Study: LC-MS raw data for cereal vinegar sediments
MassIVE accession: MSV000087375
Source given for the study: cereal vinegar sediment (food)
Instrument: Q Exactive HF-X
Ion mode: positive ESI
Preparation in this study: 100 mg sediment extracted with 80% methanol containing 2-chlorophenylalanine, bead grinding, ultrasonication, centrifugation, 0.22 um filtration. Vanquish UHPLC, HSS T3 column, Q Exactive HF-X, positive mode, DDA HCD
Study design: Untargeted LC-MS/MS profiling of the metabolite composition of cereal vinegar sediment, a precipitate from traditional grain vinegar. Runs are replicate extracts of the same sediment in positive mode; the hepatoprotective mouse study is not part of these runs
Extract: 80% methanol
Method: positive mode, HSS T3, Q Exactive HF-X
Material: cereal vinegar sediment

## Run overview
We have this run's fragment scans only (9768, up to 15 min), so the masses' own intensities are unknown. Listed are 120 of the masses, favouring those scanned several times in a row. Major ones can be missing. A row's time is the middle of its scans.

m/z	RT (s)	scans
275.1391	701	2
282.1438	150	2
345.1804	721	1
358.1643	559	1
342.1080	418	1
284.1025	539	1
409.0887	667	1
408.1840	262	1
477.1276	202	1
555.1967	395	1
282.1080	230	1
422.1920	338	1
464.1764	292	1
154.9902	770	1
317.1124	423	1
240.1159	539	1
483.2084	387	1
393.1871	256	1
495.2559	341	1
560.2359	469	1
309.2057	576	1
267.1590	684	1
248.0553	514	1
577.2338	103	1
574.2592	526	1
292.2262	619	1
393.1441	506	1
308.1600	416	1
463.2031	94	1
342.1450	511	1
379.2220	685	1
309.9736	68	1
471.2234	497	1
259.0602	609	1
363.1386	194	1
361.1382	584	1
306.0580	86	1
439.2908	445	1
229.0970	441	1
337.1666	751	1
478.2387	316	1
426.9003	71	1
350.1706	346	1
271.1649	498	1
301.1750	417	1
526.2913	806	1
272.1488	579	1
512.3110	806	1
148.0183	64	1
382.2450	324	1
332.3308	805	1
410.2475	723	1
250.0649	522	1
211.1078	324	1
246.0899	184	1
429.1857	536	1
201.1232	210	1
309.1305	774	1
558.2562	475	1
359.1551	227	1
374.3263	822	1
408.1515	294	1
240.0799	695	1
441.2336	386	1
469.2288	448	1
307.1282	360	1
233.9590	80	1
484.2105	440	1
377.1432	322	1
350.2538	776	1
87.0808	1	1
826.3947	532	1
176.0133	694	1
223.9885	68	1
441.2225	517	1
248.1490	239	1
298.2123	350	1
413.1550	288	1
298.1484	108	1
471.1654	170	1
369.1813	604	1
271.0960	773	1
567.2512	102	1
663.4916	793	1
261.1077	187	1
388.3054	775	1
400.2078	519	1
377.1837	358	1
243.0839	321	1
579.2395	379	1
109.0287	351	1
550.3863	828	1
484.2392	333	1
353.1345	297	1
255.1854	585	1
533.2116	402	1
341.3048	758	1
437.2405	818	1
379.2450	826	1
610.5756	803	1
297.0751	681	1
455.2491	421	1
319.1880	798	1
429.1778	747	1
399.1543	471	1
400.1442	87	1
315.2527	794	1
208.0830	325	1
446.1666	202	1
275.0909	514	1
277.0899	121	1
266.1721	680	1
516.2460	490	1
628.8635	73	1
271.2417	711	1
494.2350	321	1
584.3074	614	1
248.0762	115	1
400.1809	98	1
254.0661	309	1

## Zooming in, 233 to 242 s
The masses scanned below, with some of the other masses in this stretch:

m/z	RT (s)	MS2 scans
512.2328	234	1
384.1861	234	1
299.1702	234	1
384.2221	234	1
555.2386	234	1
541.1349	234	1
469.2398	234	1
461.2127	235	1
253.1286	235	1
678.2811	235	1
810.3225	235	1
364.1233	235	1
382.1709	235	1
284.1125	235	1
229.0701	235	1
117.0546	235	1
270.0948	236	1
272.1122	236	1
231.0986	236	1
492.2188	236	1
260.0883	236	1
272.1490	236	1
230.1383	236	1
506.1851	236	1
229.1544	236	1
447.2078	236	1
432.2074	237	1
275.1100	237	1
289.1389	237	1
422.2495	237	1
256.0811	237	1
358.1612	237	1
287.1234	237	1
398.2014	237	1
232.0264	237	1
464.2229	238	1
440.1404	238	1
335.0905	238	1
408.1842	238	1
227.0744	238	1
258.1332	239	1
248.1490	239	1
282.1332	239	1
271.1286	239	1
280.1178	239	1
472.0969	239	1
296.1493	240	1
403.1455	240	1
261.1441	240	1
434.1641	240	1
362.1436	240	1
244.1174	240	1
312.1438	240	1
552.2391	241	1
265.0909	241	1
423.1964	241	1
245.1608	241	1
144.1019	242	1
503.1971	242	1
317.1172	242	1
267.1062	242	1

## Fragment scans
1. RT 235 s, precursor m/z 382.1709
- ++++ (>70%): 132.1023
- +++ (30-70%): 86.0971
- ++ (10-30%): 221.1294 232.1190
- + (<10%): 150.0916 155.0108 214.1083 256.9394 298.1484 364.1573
Ion formula probably C15H28NO10+.
Peak formulas, by exact mass:
232.1190 C10H18NO5+
214.1083 C10H16NO4+
150.0916 C9H12NO+
132.1023 C6H14NO2+
86.0971 C5H12N+

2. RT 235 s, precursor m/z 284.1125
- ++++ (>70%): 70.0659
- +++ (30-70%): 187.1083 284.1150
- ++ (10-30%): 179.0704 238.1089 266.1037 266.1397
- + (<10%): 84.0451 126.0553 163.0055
Ion formula probably C13H18NO6+.
Peak formulas, by exact mass:
284.1150 C13H18NO6+ precursor
266.1037 C13H16NO5+ loss of H2O
238.1089 C12H16NO4+ loss of CH2O2
179.0704 C10H11O3+
126.0553 C6H8NO2+
84.0451 C4H6NO+
70.0659 C4H8N+

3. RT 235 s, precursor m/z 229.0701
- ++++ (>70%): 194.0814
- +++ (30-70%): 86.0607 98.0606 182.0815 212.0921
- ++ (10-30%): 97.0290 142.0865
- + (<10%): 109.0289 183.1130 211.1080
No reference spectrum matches. No confident formula. Neutral losses: C5H8O4 to 97.0290. Small ions: 109.0289 C6H5O2+, 98.0606 C5H8NO+, 97.0290 C5H5O2+, 86.0607 C4H8NO+.

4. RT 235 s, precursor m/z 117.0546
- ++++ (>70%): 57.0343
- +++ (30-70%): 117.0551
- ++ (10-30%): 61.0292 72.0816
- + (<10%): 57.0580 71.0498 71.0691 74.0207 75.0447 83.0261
C5H9O3+; most likely C5H8O3 as [M+H]+. No structure assigned.
Peak formulas, by exact mass:
117.0551 C5H9O3+ precursor
61.0292 C2H5O2+ loss of C3H4O
57.0343 C3H5O+ loss of C2H4O2

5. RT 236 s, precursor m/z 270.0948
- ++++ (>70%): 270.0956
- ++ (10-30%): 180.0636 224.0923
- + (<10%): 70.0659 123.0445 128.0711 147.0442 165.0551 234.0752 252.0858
The ion is C10H17NNaO6+. Another ion of the same compound would help confirm this.
Peak formulas, by exact mass:
270.0956 C10H17NNaO6+ precursor
252.0858 C10H15NNaO5+ loss of H2O
180.0636 C7H11NNaO3+ loss of C3H6O3
165.0551 C9H9O3+
147.0442 C9H7O2+
128.0711 C6H10NO2+
123.0445 C7H7O2+
70.0659 C4H8N+

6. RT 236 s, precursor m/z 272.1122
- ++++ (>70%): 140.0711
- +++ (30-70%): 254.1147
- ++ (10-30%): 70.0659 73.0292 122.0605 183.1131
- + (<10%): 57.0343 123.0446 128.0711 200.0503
Ion formula probably C12H18NO6+. May be an in-source fragment.
Peak formulas, by exact mass:
140.0711 C7H10NO2+
128.0711 C6H10NO2+
123.0446 C7H7O2+
122.0605 C7H8NO+
73.0292 C3H5O2+
70.0659 C4H8N+
57.0343 C3H5O+

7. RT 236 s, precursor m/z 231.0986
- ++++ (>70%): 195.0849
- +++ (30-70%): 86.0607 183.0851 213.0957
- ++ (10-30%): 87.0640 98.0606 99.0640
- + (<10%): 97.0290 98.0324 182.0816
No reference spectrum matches. No confident formula. Small ions: 98.0606 C5H8NO+, 97.0290 C5H5O2+, 86.0607 C4H8NO+.

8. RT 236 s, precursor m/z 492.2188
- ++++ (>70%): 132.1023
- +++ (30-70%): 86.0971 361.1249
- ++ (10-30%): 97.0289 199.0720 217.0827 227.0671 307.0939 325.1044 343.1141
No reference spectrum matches. No confident formula. Small ions: 132.1023 C6H14NO2+, 97.0289 C5H5O2+, 86.0971 C5H12N+.

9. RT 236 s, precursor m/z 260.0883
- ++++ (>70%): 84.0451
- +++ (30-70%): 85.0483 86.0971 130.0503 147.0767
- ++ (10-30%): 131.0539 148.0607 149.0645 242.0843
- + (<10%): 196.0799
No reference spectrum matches. No confident formula. Small ions: 147.0767 C5H11N2O3+, 130.0503 C5H8NO3+, 86.0971 C5H12N+, 84.0451 C4H6NO+.

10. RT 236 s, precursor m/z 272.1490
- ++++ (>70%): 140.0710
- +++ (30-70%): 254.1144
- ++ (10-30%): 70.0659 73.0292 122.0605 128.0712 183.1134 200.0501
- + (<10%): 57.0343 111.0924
Ion formula probably C13H22NO5+.
Peak formulas, by exact mass:
140.0710 C7H10NO2+
128.0712 C6H10NO2+
122.0605 C7H8NO+
73.0292 C3H5O2+
70.0659 C4H8N+
57.0343 C3H5O+

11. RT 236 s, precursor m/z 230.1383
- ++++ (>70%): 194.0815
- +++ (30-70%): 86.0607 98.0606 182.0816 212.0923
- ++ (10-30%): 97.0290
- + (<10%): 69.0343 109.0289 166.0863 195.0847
The ion is C11H20NO4+.
Peak formulas, by exact mass:
182.0816 C9H12NO3+
109.0289 C6H5O2+
98.0606 C5H8NO+
97.0290 C5H5O2+
86.0607 C4H8NO+
69.0343 C4H5O+

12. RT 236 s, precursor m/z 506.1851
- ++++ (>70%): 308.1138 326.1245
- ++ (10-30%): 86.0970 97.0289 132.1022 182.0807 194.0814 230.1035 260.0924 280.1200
C21H32NO13+; most likely C21H31NO13 as [M+H]+. No structure assigned.
Peak formulas, by exact mass:
326.1245 C15H20NO7+
308.1138 C15H18NO6+
280.1200 C14H18NO5+
260.0924 C14H14NO4+
230.1035 C10H16NO5+
194.0814 C10H12NO3+
132.1022 C6H14NO2+
97.0289 C5H5O2+
86.0970 C5H12N+

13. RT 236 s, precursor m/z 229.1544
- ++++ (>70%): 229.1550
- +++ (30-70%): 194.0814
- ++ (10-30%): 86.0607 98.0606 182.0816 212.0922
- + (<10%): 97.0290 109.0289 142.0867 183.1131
Ion formula probably C11H21N2O3+. The call may need more than this one scan.

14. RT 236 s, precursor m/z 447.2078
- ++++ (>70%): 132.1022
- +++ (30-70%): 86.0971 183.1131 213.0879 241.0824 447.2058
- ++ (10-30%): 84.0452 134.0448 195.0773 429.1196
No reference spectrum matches. No confident formula. Small ions: 132.1022 C6H14NO2+, 86.0971 C5H12N+, 84.0452 C4H6NO+.

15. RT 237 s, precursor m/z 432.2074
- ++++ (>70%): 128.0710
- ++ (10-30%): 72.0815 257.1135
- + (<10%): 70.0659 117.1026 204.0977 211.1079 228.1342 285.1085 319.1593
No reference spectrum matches. No confident formula. Small ions: 128.0710 C6H10NO2+, 72.0815 C4H10N+.

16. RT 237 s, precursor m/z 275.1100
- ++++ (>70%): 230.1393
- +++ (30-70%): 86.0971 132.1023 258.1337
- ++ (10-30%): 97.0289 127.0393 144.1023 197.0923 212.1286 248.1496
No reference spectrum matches. No confident formula. Small ions: 144.1023 C7H14NO2+, 132.1023 C6H14NO2+, 97.0289 C5H5O2+.

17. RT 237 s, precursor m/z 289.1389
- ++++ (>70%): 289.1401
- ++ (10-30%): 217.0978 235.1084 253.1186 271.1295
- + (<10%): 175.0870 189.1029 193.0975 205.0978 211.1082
C12H21N2O6+; most likely C12H20N2O6 as [M+H]+. No structure assigned. Class: Diazines.
Peak formulas, by exact mass:
289.1401 C12H21N2O6+ precursor
271.1295 C12H19N2O5+ loss of H2O
253.1186 C12H17N2O4+ loss of 2 H2O
235.1084 C12H15N2O3+ loss of 3 H2O
217.0978 C12H13N2O2+
211.1082 C10H15N2O3+ loss of C2H6O3
205.0978 C11H13N2O2+
193.0975 C10H13N2O2+
189.1029 C11H13N2O+
175.0870 C10H11N2O+
Structure candidates for C12H20N2O6 [M+H]+, most likely first:
4-[6-(2,3,4-trihydroxybutyl)pyrazin-2-yl]butane-1,2,3-triol, OCC(O)C(O)Cc1cncc(CC(O)C(O)CO)n1: 13%
1-[5-(3,4-dihydroxybutyl)pyrazin-2-yl]butane-1,2,3,4-tetrol, OCC(O)CCc1cnc(C(O)C(O)C(O)CO)cn1: 9%
4-[5-(2,3,4-trihydroxybutyl)pyrazin-2-yl]butane-1,2,3-triol, OCC(O)C(O)Cc1cnc(CC(O)C(O)CO)cn1 (in silico): 6%
1-[5-(4,4-dihydroxybutyl)pyrazin-2-yl]butane-1,2,3,4-tetrol, OCC(O)C(O)C(O)c1cnc(CCCC(O)O)cn1: 3%
something else: 69%

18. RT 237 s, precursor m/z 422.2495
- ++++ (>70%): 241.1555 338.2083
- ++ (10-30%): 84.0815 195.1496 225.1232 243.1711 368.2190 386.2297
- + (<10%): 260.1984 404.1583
C18H36N3O8+; most likely C18H35N3O8 as [M+H]+. No structure assigned. Class: Carboxylic acids and derivatives.
Peak formulas, by exact mass:
386.2297 C18H32N3O6+ loss of 2 H2O
368.2190 C18H30N3O5+ loss of 3 H2O
338.2083 C17H28N3O4+
260.1984 C12H26N3O3+
243.1711 C12H23N2O3+
241.1555 C12H21N2O3+
195.1496 C11H19N2O+
84.0815 C5H10N+

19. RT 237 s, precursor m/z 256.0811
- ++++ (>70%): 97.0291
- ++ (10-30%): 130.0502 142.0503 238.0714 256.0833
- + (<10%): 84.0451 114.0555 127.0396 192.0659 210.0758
The ion is C11H14NO6+. Class: Carboxylic acids and derivatives.
Peak formulas, by exact mass:
256.0833 C11H14NO6+ precursor
238.0714 C11H12NO5+ loss of H2O
192.0659 C10H10NO3+ loss of CH2O2 + H2O
142.0503 C6H8NO3+
130.0502 C5H8NO3+
127.0396 C6H7O3+
114.0555 C5H8NO2+
97.0291 C5H5O2+
84.0451 C4H6NO+

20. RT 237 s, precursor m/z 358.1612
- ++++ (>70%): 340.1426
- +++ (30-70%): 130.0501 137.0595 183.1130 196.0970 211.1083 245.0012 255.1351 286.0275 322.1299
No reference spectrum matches. No confident formula. Small ions: 130.0501 C5H8NO3+.

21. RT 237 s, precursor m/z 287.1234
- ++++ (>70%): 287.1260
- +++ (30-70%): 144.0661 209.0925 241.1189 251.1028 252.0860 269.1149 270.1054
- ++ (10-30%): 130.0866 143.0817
Ion formula probably C12H19N2O6+.
Peak formulas, by exact mass:
287.1260 C12H19N2O6+ precursor
269.1149 C12H17N2O5+ loss of H2O
251.1028 C12H15N2O4+ loss of 2 H2O
241.1189 C11H17N2O4+ loss of CH2O2
209.0925 C10H13N2O3+ loss of C2H6O3
144.0661 C6H10NO3+
143.0817 C6H11N2O2+
130.0866 C6H12NO2+

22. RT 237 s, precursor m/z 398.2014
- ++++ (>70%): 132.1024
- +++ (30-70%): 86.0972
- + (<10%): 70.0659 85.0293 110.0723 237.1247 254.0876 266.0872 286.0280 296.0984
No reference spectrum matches. Tentative formulas, best first: C16H32NO10+ 0.58. Small ions: 132.1024 C6H14NO2+, 86.0972 C5H12N+.

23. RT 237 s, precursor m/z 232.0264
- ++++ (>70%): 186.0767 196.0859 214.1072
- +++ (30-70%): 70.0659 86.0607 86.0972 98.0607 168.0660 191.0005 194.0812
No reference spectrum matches. No confident formula. Small ions: 168.0660 C8H10NO3+, 98.0607 C5H8NO+, 86.0607 C4H8NO+, 70.0659 C4H8N+.

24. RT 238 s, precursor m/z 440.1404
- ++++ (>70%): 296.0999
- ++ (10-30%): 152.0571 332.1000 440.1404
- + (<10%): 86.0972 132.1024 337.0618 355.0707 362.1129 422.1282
Formula only (level 4): C16H16F3N9O3, [M+H]+.
Peak formulas, by exact mass:
440.1404 C16H17F3N9O3+ precursor
362.1129 C13H13FN9O3+ loss of C3H4F2
337.0618 C11H7F2N8O3+
332.1000 C15H11F3N6+•
296.0999 C12H11F3N6+•
152.0571 C5H6N5O+
132.1024 C6H14NO2+
86.0972 C5H12N+

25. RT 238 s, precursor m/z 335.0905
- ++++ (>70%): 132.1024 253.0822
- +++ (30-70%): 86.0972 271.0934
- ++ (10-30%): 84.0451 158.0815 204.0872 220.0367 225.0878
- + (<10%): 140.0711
Formula C12H18N2O7S ([M+H]+), rings plus double bonds: 5. No structure assigned.
Peak formulas, by exact mass:
271.0934 C11H15N2O6+ loss of CH4OS
253.0822 C11H13N2O5+
225.0878 C10H13N2O4+
220.0367 C11H8O5+•
204.0872 C8H14NO5+
158.0815 C7H12NO3+
140.0711 C7H10NO2+
132.1024 C6H14NO2+
86.0972 C5H12N+
84.0451 C4H6NO+

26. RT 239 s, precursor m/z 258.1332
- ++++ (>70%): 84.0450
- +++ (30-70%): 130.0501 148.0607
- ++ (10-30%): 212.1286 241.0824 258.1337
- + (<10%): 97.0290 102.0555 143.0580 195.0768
The ion is C12H20NO5+. Class: Carboxylic acids and derivatives.
Peak formulas, by exact mass:
258.1337 C12H20NO5+ precursor
212.1286 C11H18NO3+ loss of CH2O2
148.0607 C5H10NO4+
130.0501 C5H8NO3+
102.0555 C4H8NO2+
97.0290 C5H5O2+
84.0450 C4H6NO+

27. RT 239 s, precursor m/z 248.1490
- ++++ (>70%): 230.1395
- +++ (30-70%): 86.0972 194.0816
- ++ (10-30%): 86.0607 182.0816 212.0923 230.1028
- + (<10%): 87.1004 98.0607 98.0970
The ion is C11H22NO5+. Another ion of the same compound would help confirm this.
Peak formulas, by exact mass:
230.1395 C11H20NO4+ loss of H2O
182.0816 C9H12NO3+
98.0970 C6H12N+
98.0607 C5H8NO+
86.0972 C5H12N+
86.0607 C4H8NO+

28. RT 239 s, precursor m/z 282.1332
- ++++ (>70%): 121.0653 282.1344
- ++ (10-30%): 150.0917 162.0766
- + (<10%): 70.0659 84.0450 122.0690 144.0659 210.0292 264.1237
The ion is C14H20NO5+.
Peak formulas, by exact mass:
282.1344 C14H20NO5+ precursor
264.1237 C14H18NO4+ loss of H2O
162.0766 C6H12NO4+
150.0917 C9H12NO+
144.0659 C6H10NO3+
121.0653 C8H9O+

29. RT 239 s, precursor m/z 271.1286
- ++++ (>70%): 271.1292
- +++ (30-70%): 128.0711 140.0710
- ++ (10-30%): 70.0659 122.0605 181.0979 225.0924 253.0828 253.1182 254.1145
The ion is C12H19N2O5+.
Peak formulas, by exact mass:
271.1292 C12H19N2O5+ precursor
181.0979 C9H13N2O2+ loss of C3H6O3
140.0710 C7H10NO2+
128.0711 C6H10NO2+
122.0605 C7H8NO+
70.0659 C4H8N+

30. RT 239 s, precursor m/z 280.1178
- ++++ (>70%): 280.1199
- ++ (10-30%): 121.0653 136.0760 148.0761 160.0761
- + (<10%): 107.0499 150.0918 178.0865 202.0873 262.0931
The ion is C14H18NO5+.
Peak formulas, by exact mass:
280.1199 C14H18NO5+ precursor
202.0873 C12H12NO2+ loss of C2H6O3
178.0865 C10H12NO2+
160.0761 C10H10NO+
150.0918 C9H12NO+
148.0761 C9H10NO+
136.0760 C8H10NO+
121.0653 C8H9O+
107.0499 C7H7O+

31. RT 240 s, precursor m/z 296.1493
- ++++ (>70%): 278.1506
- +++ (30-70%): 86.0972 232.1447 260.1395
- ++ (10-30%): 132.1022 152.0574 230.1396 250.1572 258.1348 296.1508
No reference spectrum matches. No confident formula. Small ions: 132.1022 C6H14NO2+, 86.0972 C5H12N+.

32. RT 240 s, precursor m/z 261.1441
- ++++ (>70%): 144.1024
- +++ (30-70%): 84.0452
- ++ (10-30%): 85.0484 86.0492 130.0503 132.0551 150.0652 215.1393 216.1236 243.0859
C11H21N2O5+; most likely C11H20N2O5 as [M+H]+. No structure assigned. Class: Carboxylic acids and derivatives.
Peak formulas, by exact mass:
216.1236 C10H18NO4+ loss of CH3NO
215.1393 C10H19N2O3+ loss of CH2O2
144.1024 C7H14NO2+
130.0503 C5H8NO3+
84.0452 C4H6NO+

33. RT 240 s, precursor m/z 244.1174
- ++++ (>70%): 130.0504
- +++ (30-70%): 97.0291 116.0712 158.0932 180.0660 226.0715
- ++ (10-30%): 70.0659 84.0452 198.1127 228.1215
C11H18NO5+; most likely C11H17NO5 as [M+H]+. No structure assigned. Class: Carboxylic acids and derivatives.
Peak formulas, by exact mass:
198.1127 C10H16NO3+ loss of CH2O2
180.0660 C9H10NO3+
130.0504 C5H8NO3+
116.0712 C5H10NO2+
97.0291 C5H5O2+
84.0452 C4H6NO+
70.0659 C4H8N+

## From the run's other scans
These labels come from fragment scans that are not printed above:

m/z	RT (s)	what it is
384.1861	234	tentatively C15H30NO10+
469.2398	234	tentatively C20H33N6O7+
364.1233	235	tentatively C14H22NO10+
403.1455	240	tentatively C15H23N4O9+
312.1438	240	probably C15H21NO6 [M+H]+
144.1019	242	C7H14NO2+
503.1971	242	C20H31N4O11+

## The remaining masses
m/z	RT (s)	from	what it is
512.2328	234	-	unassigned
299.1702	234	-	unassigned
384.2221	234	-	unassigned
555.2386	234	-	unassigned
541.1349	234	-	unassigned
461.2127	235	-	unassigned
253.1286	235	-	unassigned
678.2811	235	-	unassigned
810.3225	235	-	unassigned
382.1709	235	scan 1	tentatively C15H28NO10+
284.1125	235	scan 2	tentatively C13H18NO6+
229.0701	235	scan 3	unassigned
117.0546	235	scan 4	probably C5H8O3 [M+H]+
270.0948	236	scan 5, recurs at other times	probably C10H17NNaO6+ (perhaps background, or a peak's tail)
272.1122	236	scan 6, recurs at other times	tentatively C12H18NO6+ (perhaps background, or a peak's tail)
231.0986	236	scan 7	unassigned
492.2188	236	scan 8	unassigned
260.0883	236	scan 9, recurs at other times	unassigned (perhaps background, or a peak's tail)
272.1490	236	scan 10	tentatively C13H22NO5+
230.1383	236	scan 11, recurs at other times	C11H20NO4+ (perhaps background, or a peak's tail)
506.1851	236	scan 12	probably C21H31NO13 [M+H]+
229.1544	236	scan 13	tentatively C11H21N2O3+
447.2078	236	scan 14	unassigned
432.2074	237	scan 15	unassigned
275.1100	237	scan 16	unassigned
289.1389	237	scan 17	probably C12H20N2O6 [M+H]+
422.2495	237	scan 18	probably C18H35N3O8 [M+H]+
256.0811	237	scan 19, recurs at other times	C11H14NO6+ (perhaps background, or a peak's tail)
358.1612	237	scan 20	unassigned
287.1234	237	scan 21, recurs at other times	tentatively C12H19N2O6+ (perhaps background, or a peak's tail)
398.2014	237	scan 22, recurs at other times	unassigned (perhaps background, or a peak's tail)
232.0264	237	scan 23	unassigned
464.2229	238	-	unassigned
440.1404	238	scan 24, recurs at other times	probably C16H16F3N9O3 [M+H]+ (perhaps background, or a peak's tail)
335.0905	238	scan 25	probably C12H18N2O7S [M+H]+
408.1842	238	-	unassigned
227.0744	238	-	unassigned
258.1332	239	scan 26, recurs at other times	C12H20NO5+ (perhaps background, or a peak's tail)
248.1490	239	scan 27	probably C11H22NO5+
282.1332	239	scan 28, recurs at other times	C14H20NO5+ (perhaps background, or a peak's tail)
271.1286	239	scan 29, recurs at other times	C12H19N2O5+ (perhaps background, or a peak's tail)
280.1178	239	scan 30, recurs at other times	C14H18NO5+ (perhaps background, or a peak's tail)
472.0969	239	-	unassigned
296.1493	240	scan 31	unassigned
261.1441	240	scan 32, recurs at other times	probably C11H20N2O5 [M+H]+ (perhaps background, or a peak's tail)
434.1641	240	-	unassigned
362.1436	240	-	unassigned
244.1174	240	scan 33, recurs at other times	probably C11H17NO5 [M+H]+ (perhaps background, or a peak's tail)
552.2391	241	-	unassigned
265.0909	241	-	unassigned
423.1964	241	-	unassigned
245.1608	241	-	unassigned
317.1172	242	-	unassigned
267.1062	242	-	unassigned